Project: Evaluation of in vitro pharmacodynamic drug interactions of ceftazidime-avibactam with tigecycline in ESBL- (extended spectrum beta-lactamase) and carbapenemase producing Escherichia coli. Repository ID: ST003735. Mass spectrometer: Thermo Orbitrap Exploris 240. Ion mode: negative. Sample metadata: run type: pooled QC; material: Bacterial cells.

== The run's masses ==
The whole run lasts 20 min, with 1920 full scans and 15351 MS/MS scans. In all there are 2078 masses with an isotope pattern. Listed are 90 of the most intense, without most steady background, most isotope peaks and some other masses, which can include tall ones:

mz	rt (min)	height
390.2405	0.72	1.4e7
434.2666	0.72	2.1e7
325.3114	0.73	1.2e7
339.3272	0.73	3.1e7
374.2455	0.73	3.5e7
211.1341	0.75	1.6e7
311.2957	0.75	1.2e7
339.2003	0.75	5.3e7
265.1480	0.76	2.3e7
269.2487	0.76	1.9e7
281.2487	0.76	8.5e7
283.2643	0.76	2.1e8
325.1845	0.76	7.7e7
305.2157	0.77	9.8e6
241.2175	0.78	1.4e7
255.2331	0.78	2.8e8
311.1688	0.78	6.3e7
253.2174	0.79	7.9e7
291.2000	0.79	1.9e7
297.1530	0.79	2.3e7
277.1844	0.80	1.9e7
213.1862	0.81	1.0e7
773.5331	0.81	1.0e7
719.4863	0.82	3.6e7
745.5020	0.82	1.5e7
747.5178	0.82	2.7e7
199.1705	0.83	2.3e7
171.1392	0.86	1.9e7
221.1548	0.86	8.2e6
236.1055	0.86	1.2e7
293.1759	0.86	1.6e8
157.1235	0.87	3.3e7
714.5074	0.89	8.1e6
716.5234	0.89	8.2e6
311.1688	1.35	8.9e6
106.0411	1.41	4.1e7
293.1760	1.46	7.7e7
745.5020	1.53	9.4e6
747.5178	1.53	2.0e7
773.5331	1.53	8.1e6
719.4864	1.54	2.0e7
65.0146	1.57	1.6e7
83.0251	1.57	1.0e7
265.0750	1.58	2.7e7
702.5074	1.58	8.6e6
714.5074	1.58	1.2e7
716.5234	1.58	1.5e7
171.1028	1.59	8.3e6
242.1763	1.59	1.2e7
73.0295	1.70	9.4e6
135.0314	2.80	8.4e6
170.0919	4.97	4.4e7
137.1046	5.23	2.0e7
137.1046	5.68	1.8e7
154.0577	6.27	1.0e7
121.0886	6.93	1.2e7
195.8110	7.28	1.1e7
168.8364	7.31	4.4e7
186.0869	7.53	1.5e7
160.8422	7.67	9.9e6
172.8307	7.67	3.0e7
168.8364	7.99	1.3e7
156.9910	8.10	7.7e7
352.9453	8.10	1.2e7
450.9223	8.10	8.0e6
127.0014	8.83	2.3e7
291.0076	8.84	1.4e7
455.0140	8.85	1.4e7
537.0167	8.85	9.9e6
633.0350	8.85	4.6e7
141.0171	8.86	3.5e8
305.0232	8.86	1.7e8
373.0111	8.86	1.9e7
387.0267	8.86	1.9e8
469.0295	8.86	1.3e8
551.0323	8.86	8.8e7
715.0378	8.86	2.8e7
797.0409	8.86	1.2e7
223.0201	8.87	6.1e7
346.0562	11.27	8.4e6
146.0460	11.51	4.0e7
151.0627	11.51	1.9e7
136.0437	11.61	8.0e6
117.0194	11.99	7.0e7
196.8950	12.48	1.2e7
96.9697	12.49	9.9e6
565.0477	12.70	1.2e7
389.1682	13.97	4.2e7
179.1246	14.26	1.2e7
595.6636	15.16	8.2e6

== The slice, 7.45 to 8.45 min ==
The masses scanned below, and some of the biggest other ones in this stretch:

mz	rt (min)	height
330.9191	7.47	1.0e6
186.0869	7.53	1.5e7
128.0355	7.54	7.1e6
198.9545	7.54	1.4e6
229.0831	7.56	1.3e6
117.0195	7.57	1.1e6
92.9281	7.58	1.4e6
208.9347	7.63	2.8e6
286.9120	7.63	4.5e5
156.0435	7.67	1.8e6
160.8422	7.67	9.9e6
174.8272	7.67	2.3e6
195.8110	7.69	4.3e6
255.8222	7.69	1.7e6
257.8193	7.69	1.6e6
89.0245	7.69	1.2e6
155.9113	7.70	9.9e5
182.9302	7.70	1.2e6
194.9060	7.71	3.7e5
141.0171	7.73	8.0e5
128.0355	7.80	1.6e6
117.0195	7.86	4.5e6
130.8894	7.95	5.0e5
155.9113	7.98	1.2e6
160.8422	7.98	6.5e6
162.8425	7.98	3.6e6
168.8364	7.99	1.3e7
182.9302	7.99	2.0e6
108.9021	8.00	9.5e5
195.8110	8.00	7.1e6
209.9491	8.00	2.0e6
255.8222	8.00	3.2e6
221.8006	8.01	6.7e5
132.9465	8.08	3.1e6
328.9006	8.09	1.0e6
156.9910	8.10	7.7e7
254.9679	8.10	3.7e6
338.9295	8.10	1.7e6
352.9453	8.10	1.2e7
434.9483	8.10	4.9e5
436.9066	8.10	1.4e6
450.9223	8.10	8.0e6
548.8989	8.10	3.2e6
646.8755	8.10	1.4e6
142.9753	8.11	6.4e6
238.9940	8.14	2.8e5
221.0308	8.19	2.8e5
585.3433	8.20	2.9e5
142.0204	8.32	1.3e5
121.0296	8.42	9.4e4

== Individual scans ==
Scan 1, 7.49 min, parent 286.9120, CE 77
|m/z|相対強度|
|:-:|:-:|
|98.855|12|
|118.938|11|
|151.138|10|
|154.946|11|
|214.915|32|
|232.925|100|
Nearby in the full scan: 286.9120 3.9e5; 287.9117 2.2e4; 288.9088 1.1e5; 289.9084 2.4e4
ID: Likely inorganic or metal-containing ion. Confidence 0.65.

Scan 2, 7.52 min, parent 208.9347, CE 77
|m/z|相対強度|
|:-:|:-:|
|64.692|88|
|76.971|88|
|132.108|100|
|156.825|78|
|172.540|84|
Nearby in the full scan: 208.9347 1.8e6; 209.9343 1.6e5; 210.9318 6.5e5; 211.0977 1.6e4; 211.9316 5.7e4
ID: Tentative composition C5H3Cl2N2OS-. This scan alone may not settle the call. Much of the strong signal is not assigned to this ion.

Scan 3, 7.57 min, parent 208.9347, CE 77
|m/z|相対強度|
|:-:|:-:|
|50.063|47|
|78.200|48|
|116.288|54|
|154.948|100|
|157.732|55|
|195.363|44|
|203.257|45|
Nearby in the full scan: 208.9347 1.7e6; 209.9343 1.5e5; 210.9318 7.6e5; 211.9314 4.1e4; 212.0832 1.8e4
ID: Tentative composition C5H3Cl2N2OS-. This scan alone may not settle the call. Much of the strong signal is not assigned to this ion.

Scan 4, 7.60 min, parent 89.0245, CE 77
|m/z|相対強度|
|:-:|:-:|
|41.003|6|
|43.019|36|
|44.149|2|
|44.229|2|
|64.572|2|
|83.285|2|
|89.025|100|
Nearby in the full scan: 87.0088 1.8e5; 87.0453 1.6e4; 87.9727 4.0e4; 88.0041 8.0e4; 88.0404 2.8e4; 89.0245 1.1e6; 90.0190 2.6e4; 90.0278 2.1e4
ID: Ion formula C3H5O3-; adduct and structure open. Confidence 1.00.
Annotated peaks: m/z 89.025 C3H5O3- precursor; m/z 43.019 C2H3O-; m/z 41.003 C2HO-

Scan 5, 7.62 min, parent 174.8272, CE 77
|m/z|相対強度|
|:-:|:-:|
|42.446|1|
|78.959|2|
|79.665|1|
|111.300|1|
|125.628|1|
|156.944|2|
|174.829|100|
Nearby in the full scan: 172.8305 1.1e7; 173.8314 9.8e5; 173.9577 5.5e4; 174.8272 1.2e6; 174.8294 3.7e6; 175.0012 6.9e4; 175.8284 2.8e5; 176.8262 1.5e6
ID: Likely inorganic or metal-containing ion. This scan alone may not settle the call. Confidence 0.78.

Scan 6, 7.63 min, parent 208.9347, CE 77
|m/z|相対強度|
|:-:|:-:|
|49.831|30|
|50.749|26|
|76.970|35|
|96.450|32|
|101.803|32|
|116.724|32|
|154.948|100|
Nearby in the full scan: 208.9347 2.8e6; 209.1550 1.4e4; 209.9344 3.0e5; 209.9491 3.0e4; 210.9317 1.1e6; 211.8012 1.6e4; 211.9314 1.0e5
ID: Likely inorganic or metal-containing ion. Confidence 0.80.

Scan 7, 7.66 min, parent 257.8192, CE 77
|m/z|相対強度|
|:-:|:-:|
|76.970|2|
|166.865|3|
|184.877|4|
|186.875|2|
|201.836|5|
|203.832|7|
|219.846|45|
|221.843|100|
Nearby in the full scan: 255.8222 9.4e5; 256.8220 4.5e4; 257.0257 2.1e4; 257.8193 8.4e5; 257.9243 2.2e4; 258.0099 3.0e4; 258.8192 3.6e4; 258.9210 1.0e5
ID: Likely inorganic or metal-containing ion. Confidence 0.80.

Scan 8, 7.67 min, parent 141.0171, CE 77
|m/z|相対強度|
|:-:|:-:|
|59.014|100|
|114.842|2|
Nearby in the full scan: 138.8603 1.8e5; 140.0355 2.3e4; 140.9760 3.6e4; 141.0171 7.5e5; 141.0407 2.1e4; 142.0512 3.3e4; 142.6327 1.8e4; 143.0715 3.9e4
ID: Tentative composition C4H6NaO4-. Another ion of the same compound would help confirm this. Confidence 0.82.
Annotated peaks: m/z 59.014 C2H3O2-

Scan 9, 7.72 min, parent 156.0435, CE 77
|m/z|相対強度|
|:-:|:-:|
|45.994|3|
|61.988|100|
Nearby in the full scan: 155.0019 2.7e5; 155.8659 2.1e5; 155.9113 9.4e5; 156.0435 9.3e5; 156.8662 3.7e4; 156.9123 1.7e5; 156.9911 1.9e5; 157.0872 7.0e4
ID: Ranked ion formulas (unconfirmed): C4H11ClNO3- 0.33; C3H11NO4P- 0.09. The spectrum may be mixed.

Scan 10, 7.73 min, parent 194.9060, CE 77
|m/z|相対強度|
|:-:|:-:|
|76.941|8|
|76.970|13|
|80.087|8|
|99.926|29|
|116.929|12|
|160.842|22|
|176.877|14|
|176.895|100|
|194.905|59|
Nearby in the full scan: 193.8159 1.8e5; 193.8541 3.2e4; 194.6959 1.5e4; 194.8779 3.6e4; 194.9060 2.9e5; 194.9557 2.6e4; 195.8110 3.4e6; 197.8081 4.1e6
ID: Likely inorganic or metal-containing ion. Confidence 0.80.

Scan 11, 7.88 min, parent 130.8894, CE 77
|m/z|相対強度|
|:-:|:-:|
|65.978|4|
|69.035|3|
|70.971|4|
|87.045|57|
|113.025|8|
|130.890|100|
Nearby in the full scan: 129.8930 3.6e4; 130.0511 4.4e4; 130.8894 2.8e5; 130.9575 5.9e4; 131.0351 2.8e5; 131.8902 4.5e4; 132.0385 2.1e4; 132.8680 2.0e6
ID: Unassigned. The spectrum may be mixed.

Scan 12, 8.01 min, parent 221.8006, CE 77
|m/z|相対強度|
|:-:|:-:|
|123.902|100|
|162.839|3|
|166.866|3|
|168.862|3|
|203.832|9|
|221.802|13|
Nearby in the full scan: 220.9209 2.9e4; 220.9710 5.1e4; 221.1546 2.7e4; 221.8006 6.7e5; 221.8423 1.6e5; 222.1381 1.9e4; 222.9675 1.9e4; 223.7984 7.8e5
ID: Likely inorganic or metal-containing ion. Confidence 0.80.

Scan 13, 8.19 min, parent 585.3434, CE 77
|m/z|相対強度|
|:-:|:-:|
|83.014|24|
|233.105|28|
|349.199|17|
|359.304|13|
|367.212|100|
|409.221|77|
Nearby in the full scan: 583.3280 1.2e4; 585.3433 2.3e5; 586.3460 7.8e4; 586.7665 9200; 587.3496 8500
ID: Ion formula C34H49O8-; adduct and structure open. This scan alone may not settle the call.

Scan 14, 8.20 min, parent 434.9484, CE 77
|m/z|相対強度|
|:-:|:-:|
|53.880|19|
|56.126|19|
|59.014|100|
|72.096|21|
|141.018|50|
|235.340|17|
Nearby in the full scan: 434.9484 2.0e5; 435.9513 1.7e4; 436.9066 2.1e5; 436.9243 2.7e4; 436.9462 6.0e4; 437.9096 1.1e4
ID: Likely salt cluster ion: C8H15O12PNaK2-. Confidence 0.88.

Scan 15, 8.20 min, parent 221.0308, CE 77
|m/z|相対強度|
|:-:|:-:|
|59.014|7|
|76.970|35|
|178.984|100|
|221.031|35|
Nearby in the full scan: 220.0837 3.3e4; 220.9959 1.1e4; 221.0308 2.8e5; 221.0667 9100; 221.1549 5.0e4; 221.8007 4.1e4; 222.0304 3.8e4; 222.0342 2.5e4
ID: Likely inorganic or metal-containing ion. Confidence 0.80.

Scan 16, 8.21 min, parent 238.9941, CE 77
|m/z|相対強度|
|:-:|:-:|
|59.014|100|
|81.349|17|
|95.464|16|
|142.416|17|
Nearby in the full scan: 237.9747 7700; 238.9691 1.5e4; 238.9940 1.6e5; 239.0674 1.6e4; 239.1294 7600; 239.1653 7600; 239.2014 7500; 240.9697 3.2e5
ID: Likely salt cluster ion: C4H9O8PNa-. This scan alone may not settle the call. Confidence 0.95.

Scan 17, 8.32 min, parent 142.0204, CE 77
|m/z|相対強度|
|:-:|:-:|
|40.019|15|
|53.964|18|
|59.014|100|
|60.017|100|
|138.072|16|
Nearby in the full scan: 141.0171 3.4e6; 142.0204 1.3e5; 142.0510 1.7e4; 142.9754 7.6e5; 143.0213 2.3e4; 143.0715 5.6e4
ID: Unassigned.

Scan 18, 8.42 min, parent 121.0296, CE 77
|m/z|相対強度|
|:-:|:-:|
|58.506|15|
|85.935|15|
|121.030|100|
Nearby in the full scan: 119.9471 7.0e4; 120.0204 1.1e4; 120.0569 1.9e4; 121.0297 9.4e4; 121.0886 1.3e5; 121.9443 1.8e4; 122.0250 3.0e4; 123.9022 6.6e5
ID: Ion formula C7H5O2-; adduct and structure open. May be an in-source fragment. The spectrum may be mixed.

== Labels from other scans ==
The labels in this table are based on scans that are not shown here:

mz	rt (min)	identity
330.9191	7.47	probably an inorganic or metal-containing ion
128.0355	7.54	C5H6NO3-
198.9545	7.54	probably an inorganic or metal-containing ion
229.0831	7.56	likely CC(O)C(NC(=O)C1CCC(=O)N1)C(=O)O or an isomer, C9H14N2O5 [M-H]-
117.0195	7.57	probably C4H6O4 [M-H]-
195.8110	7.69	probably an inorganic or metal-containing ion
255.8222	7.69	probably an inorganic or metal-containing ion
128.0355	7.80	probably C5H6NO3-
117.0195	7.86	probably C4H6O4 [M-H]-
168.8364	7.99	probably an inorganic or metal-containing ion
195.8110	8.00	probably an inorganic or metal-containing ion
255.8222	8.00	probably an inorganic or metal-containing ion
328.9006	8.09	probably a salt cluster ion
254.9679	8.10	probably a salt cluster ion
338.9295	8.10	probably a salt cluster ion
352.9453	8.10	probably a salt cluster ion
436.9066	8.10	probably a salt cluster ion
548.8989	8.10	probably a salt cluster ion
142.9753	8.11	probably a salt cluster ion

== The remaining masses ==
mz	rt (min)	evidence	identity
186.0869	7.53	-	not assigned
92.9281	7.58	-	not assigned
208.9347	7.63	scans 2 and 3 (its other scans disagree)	tentatively C5H3Cl2N2OS- (the spectrum may be mixed)
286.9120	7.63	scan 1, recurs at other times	probably an inorganic or metal-containing ion (perhaps background, or a peak's tail)
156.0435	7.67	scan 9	not assigned
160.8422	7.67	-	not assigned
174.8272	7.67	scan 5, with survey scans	probably an isotope peak of 172.8307
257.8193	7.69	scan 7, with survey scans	probably an isotope peak of 255.8222
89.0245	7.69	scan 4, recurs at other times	C3H5O3- (perhaps background, or a peak's tail)
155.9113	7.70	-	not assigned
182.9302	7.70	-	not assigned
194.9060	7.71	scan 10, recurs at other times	probably an inorganic or metal-containing ion (perhaps background, or a peak's tail)
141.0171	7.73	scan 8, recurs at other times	tentatively C4H6NaO4- (perhaps background, or a peak's tail)
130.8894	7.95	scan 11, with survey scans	probably an isotope peak of 128.8923
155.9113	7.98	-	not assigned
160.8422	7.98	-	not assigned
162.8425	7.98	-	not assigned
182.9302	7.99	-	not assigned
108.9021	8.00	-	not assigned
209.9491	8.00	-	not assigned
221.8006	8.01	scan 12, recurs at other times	probably an inorganic or metal-containing ion (perhaps background, or a peak's tail)
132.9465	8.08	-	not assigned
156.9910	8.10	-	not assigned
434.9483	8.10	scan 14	probably a salt cluster ion
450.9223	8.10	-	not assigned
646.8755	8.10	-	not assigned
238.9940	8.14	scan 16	probably a salt cluster ion
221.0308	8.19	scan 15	probably an inorganic or metal-containing ion
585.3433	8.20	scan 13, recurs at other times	probably C34H49O8- (perhaps background, or a peak's tail)
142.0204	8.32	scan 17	not assigned
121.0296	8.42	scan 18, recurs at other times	probably C7H5O2- (the spectrum may be mixed) (perhaps background, or a peak's tail)